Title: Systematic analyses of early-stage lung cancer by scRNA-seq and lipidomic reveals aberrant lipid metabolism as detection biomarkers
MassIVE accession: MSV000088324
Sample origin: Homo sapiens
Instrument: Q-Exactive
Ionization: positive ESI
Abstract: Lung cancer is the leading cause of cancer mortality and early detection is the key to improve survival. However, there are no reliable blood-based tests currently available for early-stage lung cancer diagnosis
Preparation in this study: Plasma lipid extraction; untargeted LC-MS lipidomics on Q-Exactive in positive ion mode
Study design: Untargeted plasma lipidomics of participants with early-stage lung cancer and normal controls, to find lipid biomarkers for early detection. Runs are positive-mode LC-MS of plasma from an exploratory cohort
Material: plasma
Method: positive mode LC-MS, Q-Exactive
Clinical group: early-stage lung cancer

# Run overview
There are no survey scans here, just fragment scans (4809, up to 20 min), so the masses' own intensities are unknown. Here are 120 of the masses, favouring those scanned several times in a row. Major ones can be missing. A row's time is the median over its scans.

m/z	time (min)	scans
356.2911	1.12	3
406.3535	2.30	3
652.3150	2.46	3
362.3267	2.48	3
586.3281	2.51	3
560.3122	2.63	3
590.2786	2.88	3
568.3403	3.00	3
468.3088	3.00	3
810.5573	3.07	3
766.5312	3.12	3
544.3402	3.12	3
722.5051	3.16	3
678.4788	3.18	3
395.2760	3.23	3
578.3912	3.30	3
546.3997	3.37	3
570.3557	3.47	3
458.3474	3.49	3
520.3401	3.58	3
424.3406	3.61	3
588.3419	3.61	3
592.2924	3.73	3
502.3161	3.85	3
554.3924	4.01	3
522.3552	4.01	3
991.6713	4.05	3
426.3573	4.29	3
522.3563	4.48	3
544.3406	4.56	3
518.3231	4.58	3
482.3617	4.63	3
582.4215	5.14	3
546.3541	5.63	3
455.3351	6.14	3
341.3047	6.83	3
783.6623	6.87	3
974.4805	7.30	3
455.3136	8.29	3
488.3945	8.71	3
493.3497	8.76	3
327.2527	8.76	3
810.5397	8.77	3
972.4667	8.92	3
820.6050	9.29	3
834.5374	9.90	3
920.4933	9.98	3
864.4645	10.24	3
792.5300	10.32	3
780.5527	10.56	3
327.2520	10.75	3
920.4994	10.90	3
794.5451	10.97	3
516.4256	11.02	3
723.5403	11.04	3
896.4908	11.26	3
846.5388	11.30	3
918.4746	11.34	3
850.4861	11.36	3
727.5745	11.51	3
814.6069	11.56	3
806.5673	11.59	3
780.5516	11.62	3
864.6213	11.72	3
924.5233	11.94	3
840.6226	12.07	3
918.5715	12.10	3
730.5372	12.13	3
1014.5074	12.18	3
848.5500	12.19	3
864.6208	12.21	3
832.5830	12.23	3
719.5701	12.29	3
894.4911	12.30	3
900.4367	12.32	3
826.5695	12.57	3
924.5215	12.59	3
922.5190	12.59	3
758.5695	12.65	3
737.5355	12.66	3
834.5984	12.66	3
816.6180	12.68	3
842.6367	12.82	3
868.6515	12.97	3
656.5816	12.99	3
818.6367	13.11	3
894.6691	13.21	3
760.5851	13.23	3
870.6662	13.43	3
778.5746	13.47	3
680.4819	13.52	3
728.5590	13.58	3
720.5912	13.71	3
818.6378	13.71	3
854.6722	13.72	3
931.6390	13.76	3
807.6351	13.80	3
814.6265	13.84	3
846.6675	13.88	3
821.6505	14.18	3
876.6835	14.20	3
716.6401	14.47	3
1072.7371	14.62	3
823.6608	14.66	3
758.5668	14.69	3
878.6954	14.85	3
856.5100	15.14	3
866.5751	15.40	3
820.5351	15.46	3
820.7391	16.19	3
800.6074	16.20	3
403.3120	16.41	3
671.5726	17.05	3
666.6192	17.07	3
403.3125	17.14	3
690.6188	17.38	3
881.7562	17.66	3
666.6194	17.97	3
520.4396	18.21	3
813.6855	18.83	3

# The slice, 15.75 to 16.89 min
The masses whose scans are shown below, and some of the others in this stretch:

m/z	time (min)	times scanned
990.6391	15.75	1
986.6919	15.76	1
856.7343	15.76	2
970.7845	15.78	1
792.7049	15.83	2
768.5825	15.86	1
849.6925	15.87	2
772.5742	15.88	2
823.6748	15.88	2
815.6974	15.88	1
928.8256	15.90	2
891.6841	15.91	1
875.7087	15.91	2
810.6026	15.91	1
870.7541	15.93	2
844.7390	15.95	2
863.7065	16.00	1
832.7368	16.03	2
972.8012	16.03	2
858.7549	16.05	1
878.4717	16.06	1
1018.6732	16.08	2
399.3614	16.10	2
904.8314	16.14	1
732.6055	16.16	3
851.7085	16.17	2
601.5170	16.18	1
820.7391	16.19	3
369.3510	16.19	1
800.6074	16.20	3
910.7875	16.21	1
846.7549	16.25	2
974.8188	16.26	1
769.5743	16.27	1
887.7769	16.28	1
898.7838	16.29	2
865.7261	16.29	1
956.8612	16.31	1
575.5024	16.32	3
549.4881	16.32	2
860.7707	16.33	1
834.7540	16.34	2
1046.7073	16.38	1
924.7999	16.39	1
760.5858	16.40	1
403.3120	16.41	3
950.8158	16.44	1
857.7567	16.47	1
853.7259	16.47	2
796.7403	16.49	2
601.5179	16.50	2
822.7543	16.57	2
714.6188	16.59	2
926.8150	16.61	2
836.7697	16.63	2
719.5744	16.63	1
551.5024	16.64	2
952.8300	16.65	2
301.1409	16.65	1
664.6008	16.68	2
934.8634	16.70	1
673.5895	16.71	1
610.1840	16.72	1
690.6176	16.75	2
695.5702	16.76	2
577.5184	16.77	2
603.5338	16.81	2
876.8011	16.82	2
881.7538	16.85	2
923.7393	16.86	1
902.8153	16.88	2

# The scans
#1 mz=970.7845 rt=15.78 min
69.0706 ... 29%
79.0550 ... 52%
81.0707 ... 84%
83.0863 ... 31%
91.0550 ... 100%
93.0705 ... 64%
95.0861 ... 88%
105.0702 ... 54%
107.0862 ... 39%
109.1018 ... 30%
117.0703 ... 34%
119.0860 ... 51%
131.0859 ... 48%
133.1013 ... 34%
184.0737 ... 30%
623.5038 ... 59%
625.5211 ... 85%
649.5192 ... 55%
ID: Fragment formulas: 625.5211 C41H69O4+, 95.0861 C7H11+, 91.0550 C7H7+, 81.0707 C6H9+. The ion is best explained as C63H104NO6+.

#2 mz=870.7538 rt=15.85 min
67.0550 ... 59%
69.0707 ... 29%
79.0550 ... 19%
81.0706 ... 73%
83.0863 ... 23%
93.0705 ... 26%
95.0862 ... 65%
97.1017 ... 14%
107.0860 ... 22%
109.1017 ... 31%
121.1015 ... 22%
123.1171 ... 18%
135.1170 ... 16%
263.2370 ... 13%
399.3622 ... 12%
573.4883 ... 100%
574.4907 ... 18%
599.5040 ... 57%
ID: Assigned product ions: 573.4883 C37H65O4+, 95.0862 C7H11+, 81.0706 C6H9+. triacylglycerol; TG 52:5; C55H96O6; [M+NH4]+. Only the total of carbons and double bonds is known.

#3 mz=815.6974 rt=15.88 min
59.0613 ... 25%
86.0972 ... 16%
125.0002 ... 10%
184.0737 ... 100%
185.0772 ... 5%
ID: Fragment formulas: 184.0737 C5H15NO4P+, 86.0972 C5H12N+, 59.0613 C2H7N2+. [M+H]+ of SM 42:1;O2, C47H95N2O6P (rule-based lipid annotation).

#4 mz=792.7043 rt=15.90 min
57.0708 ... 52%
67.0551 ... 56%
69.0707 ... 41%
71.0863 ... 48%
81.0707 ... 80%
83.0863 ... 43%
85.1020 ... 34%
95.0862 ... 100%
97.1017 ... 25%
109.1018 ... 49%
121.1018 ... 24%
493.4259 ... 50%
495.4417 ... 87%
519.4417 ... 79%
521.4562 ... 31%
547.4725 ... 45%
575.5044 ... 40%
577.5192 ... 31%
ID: Assigned product ions: 495.4417 C31H59O4+, 95.0862 C7H11+. Lipid: TG 46:2 (C49H90O6, [M+NH4]+).

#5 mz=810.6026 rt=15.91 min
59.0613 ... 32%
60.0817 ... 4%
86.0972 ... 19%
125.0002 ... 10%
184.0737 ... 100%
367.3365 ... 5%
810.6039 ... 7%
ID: Fragments: 367.3365 C27H43+, 184.0737 C5H15NO4P+, 125.0002 C2H6O4P+, 86.0972 C5H12N+, 60.0817 C3H10N+. Ion C46H85NO8P+, likely [M+H]+ of C46H84NO8P; structure open. Estimated probability 0.90. Likely class: Glycerophospholipids.

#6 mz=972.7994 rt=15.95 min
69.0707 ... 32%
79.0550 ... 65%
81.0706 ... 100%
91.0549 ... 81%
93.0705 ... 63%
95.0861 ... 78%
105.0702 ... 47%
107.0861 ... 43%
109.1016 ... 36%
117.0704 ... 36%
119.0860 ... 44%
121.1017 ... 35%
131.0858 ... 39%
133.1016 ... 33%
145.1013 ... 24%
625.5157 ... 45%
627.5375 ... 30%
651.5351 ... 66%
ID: Assigned ions: 651.5351 C43H71O4+, 95.0861 C7H11+, 91.0549 C7H7+, 81.0706 C6H9+. Composition C63H106NO6+; not identified further. Estimated probability 1.00. Likely class: Glycerolipids.

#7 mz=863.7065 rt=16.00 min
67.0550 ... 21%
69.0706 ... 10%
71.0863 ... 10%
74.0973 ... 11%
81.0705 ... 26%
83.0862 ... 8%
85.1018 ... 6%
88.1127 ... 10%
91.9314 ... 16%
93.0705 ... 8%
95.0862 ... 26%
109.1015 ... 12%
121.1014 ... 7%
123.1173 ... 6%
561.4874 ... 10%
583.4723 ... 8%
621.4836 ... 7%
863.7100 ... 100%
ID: Fragments: 109.1015 C8H13+, 95.0862 C7H11+, 81.0705 C6H9+, 67.0550 C5H7+. Tentative composition C54H96NaO6+.

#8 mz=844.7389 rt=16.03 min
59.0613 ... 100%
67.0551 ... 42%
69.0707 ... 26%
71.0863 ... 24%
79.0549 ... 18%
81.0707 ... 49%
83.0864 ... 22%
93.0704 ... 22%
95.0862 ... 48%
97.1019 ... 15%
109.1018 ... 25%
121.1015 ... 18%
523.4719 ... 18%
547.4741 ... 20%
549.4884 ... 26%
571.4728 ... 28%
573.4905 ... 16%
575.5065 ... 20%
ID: Assigned ions: 95.0862 C7H11+, 81.0707 C6H9+. Lipid: TG 50:4 (C53H94O6, [M+NH4]+).

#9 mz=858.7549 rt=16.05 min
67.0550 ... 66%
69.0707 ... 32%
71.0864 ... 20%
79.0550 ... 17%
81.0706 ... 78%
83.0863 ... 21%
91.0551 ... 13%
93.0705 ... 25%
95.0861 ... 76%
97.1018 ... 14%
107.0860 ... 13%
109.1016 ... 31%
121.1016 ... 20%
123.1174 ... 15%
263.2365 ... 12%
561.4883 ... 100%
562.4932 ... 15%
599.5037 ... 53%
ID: Fragment formulas: 561.4883 C36H65O4+, 81.0706 C6H9+. [M+NH4]+ of TG 51:4, C54H96O6 (rule-based lipid annotation).

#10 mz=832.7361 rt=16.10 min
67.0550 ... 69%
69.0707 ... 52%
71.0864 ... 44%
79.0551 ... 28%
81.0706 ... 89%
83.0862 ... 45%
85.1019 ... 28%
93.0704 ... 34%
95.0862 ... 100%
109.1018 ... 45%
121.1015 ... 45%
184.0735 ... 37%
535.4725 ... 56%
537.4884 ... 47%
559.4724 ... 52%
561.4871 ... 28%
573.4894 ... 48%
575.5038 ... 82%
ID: Assigned ions: 575.5038 C37H67O4+, 535.4725 C34H63O4+, 95.0862 C7H11+, 81.0706 C6H9+, 69.0707 C5H9+, 67.0550 C5H7+. The ion is best explained as C52H98NO6+.

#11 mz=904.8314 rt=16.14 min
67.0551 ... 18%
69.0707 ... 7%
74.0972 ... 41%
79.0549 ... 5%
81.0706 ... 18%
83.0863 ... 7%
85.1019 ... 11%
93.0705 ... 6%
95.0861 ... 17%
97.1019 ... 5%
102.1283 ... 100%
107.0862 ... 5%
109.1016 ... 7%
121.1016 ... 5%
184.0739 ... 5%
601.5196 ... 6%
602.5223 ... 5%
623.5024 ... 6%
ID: Fragments: 81.0706 C6H9+, 67.0551 C5H7+. Composition C57H110NO6+; not identified further. Estimated probability 0.96. Likely class: Glycerolipids.

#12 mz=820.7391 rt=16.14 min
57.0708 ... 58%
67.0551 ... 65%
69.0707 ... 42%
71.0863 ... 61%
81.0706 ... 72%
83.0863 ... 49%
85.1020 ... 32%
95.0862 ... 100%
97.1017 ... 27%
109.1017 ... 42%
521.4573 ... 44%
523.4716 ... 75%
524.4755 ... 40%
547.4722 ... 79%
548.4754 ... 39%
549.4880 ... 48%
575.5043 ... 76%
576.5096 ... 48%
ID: [M+NH4]+ of TG 48:2, C51H94O6 (rule-based lipid annotation).

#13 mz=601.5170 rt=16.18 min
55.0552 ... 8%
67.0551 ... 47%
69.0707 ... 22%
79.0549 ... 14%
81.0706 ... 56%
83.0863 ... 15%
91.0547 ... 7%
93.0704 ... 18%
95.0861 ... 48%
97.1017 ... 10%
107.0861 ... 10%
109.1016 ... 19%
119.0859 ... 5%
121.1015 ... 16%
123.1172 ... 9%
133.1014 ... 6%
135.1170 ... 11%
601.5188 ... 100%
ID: Ion C39H69O4+, likely [M+H-H2O]+ of C39H70O5; structure open. Estimated probability 0.91.

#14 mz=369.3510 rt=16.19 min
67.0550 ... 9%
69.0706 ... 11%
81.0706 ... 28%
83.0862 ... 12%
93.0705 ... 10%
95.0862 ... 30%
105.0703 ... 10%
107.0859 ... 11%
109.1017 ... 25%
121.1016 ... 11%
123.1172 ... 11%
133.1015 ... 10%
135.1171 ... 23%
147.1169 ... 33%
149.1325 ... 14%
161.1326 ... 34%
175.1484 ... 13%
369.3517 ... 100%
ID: Fragment formulas: 161.1326 C12H17+, 147.1169 C11H15+, 95.0862 C7H11+. Composition C27H45+; not identified further. Estimated probability 1.00. Likely class: Steroids and steroid derivatives.

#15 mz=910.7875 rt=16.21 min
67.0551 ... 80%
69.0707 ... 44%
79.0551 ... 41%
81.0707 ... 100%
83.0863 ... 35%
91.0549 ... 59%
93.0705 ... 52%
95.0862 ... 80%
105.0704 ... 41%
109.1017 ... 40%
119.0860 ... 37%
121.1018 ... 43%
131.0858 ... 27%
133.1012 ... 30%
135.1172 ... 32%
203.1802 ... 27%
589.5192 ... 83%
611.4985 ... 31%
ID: Peaks explained: 589.5192 C38H69O4+, 81.0707 C6H9+. Composition C58H104NO6+; not identified further. Estimated probability 0.95. Likely class: Glycerolipids.

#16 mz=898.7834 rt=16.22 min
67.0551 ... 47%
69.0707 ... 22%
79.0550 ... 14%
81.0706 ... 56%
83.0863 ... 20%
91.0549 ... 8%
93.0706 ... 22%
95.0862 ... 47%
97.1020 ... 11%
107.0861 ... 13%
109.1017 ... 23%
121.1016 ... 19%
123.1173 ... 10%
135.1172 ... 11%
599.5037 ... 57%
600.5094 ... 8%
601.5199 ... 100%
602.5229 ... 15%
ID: Fragments: 601.5199 C39H69O4+, 599.5037 C39H67O4+, 81.0706 C6H9+. Level 3: TG 54:5 | C57H100O6 | [M+NH4]+.

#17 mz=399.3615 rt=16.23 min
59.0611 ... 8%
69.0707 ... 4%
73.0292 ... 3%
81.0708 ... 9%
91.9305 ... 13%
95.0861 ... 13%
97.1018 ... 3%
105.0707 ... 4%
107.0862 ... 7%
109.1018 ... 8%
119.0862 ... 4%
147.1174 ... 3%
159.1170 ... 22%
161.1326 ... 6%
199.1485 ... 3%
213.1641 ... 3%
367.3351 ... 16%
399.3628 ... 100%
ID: Fragment formulas: 367.3351 C27H43+, 159.1170 C12H15+. Composition C28H47O+; not identified further. Estimated probability 0.99. Likely class: Steroids and steroid derivatives.

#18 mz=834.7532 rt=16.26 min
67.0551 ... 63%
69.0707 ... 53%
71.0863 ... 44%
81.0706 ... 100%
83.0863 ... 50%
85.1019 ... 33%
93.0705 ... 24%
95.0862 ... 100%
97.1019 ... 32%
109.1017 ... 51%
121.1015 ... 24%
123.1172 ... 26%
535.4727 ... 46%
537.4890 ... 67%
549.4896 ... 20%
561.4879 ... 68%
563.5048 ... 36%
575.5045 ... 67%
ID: Fragments: 561.4879 C36H65O4+, 95.0862 C7H11+, 81.0706 C6H9+. triacylglycerol; TG 49:2; C52H96O6; [M+NH4]+.

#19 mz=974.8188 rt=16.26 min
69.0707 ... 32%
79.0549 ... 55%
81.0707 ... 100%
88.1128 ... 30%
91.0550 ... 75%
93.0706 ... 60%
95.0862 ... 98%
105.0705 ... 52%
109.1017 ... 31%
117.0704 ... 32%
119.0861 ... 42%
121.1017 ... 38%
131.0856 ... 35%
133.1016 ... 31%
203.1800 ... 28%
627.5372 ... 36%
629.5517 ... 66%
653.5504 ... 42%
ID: Fragments: 629.5517 C41H73O4+, 95.0862 C7H11+, 93.0706 C7H9+, 91.0550 C7H7+, 81.0707 C6H9+, 79.0549 C6H7+. Composition C63H108NO6+; not identified further. Estimated probability 1.00.

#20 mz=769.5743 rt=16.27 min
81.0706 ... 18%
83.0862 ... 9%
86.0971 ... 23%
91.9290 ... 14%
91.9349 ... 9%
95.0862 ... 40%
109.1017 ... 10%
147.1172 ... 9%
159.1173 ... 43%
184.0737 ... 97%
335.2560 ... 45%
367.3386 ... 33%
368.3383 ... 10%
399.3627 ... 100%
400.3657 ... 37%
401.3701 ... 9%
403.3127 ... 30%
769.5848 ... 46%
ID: Small ions: 109.1017 C8H13+, 95.0862 C7H11+, 86.0971 C5H12N+, 83.0862 C6H11+, 81.0706 C6H9+.

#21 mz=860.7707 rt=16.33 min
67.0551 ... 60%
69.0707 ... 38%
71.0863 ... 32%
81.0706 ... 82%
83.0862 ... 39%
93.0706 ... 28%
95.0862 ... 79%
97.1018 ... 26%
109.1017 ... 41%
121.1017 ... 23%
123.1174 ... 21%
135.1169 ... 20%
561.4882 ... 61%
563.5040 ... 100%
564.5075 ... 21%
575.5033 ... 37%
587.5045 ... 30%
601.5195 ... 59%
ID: Assigned ions: 563.5040 C36H67O4+, 561.4882 C36H65O4+, 95.0862 C7H11+, 81.0706 C6H9+. triacylglycerol; TG 51:3; C54H98O6; [M+NH4]+.

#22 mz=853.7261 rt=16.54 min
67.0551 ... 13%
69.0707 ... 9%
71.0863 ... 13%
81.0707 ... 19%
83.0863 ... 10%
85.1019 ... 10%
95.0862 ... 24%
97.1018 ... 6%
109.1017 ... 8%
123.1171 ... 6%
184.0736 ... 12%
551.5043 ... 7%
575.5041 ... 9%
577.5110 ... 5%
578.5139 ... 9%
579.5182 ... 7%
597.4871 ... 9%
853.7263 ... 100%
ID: Small ions: 95.0862 C7H11+, 85.1019 C6H13+, 81.0707 C6H9+, 71.0863 C5H11+, 67.0551 C5H7+.

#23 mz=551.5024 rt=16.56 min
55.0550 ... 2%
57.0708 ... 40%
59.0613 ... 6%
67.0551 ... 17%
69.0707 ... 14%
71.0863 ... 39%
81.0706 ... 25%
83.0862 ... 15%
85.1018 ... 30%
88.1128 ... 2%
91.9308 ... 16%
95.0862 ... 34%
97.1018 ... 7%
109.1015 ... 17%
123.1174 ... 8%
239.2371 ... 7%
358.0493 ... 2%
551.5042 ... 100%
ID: Assigned product ions: 95.0862 C7H11+, 85.1018 C6H13+, 81.0706 C6H9+, 71.0863 C5H11+, 67.0551 C5H7+, 57.0708 C4H9+. Tentative composition C35H67O4+.

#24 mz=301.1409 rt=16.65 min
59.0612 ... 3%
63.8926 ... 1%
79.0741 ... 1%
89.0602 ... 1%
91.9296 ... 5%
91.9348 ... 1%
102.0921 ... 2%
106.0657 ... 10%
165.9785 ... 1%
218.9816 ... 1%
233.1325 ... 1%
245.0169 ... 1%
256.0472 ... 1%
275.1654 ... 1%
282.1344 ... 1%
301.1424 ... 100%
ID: Tentative composition C16H22NaO4+. This scan alone may not settle the call.

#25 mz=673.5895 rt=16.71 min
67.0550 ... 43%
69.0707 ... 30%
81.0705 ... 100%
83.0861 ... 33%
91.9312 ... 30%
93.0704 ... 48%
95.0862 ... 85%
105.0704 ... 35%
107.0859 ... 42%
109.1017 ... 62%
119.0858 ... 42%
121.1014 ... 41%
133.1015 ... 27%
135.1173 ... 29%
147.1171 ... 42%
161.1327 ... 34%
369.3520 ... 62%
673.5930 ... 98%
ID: Assigned ions: 369.3520 C27H45+, 109.1017 C8H13+, 95.0862 C7H11+, 81.0705 C6H9+. Likely the lipid CE 20:4 (C47H76O2, [M+H]+). Estimated probability 0.83.

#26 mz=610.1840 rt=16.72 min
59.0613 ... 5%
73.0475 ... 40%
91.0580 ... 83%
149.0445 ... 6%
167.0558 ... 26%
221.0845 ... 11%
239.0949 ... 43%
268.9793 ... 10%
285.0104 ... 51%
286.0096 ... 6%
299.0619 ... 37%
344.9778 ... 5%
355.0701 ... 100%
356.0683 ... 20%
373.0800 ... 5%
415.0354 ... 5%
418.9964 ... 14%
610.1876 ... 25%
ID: Likely siloxane background ion. Estimated probability 0.95.

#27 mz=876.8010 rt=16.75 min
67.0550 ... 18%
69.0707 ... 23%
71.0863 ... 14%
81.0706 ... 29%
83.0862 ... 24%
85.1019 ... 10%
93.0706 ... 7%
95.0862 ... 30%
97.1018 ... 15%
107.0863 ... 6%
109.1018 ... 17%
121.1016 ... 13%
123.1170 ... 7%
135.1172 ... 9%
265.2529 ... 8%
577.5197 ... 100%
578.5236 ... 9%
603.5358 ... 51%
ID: Fragment formulas: 603.5358 C39H71O4+, 577.5197 C37H69O4+, 95.0862 C7H11+. [M+NH4]+ of TG 52:2, C55H102O6 (rule-based lipid annotation).

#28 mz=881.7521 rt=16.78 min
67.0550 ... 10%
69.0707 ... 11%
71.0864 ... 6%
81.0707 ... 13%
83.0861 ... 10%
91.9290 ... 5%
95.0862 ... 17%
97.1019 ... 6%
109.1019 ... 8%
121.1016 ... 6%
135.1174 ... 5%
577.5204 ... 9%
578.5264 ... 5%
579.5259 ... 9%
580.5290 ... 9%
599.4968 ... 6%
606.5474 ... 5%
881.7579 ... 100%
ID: Elutes with scan 27, and the two masses fit one molecule, C55H102O6, as [M+NH4]+ there and [M+Na]+ here. So this ion is probably C55H102NaO6+.

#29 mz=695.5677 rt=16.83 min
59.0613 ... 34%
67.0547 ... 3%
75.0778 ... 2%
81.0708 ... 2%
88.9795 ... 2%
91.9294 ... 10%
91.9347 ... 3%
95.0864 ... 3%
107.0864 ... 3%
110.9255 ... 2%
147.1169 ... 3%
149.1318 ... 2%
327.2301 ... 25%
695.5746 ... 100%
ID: Comes out with scan 25, and together they fit one molecule, C47H76O2, as [M+H]+ there and [M+Na]+ here. So this ion is probably C47H76NaO2+.

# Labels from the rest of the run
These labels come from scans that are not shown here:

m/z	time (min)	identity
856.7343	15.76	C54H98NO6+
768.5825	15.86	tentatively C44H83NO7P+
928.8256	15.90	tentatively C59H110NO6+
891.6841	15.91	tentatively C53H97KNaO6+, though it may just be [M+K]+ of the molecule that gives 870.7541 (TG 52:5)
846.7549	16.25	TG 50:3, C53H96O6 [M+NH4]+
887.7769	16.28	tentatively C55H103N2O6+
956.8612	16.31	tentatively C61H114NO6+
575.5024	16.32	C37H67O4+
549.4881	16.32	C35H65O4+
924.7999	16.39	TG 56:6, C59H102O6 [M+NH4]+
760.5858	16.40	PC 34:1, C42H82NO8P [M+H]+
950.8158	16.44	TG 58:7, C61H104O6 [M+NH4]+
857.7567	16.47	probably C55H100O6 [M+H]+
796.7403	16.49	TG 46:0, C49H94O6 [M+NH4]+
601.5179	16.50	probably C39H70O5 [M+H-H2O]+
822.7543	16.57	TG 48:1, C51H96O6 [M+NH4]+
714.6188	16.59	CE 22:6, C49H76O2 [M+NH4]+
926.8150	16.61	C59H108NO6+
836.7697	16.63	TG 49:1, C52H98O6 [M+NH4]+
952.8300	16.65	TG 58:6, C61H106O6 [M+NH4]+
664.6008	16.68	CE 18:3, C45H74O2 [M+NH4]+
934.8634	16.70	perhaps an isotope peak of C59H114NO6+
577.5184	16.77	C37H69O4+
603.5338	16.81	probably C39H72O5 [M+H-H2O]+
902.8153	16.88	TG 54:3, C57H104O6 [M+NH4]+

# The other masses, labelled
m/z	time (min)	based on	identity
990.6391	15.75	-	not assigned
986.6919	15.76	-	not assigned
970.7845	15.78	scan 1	C63H104NO6+
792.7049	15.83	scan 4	TG 46:2, C49H90O6 [M+NH4]+
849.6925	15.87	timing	probably [M+Na]+ of the molecule that gives 844.7390 (TG 50:4)
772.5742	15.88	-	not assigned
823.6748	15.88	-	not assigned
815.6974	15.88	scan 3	SM 42:1;O2, C47H95N2O6P [M+H]+
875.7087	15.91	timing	probably [M+Na]+ of the molecule that gives 870.7541 (TG 52:5)
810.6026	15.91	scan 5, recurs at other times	probably C46H84NO8P [M+H]+ (perhaps background, or a peak's tail)
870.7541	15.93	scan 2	TG 52:5, C55H96O6 [M+NH4]+
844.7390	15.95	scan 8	TG 50:4, C53H94O6 [M+NH4]+
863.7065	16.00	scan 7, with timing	probably [M+Na]+ of the molecule that gives 858.7549 (TG 51:4)
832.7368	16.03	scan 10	C52H98NO6+
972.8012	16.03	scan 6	C63H106NO6+
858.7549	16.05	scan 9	TG 51:4, C54H96O6 [M+NH4]+
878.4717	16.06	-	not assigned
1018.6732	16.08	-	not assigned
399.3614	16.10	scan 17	C28H47O+
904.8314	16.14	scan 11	C57H110NO6+
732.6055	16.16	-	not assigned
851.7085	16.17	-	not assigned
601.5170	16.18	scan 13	probably C39H70O5 [M+H-H2O]+
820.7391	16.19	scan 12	TG 48:2, C51H94O6 [M+NH4]+
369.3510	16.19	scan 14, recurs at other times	C27H45+ (perhaps background, or a peak's tail)
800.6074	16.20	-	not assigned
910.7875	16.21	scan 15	C58H104NO6+
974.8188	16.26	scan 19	C63H108NO6+
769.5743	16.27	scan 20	not assigned
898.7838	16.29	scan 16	TG 54:5, C57H100O6 [M+NH4]+
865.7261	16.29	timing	probably [M+Na]+ of the molecule that gives 860.7707 (TG 51:3)
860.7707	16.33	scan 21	TG 51:3, C54H98O6 [M+NH4]+
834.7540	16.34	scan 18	TG 49:2, C52H96O6 [M+NH4]+
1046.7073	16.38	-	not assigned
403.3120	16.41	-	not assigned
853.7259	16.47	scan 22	not assigned
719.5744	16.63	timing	probably [M+Na]+ of the molecule that gives 714.6188 (CE 22:6)
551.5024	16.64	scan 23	tentatively C35H67O4+
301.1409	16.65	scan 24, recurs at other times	tentatively C16H22NaO4+ (perhaps background, or a peak's tail)
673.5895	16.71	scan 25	likely CE 20:4, C47H76O2 [M+H]+
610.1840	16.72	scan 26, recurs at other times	probably a siloxane background ion (perhaps background, or a peak's tail)
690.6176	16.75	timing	probably [M+NH4]+ of the molecule that gives 673.5895 (likely CE 20:4)
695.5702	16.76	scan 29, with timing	probably [M+Na]+ of the molecule that gives 673.5895 (likely CE 20:4)
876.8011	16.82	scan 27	TG 52:2, C55H102O6 [M+NH4]+
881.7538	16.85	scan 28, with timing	probably [M+Na]+ of the molecule that gives 876.8011 (TG 52:2)
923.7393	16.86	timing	probably [M+K]+ of the molecule that gives 902.8153 (TG 54:3)

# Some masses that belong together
- At 15.93 min, 2 masses probably come from one molecule, TG 52:5 (C55H96O6): 870.7541 [M+NH4]+ and 875.7087 [M+Na]+.
- At 15.95 min, 2 masses probably come from one molecule, TG 50:4 (C53H94O6): 844.7390 [M+NH4]+ and 849.6925 [M+Na]+.
- At 16.05 min, 2 masses probably come from one molecule, TG 51:4 (C54H96O6): 858.7549 [M+NH4]+ and 863.7065 [M+Na]+.
- At 16.33 min, 2 masses probably come from one molecule, TG 51:3 (C54H98O6): 860.7707 [M+NH4]+ and 865.7261 [M+Na]+.
- At 16.59 min, 2 masses probably come from one molecule, CE 22:6 (C49H76O2): 714.6188 [M+NH4]+ and 719.5744 [M+Na]+.
- At 16.71 min, 3 masses probably come from one molecule, likely CE 20:4 (C47H76O2): 673.5895 [M+H]+, 695.5702 [M+Na]+ and 690.6176 [M+NH4]+.
- At 16.82 min, 2 masses probably come from one molecule, TG 52:2 (C55H102O6): 876.8011 [M+NH4]+ and 881.7538 [M+Na]+.
- At 16.88 min, 2 masses probably come from one molecule, TG 54:3 (C57H104O6): 902.8153 [M+NH4]+ and 923.7393 [M+K]+.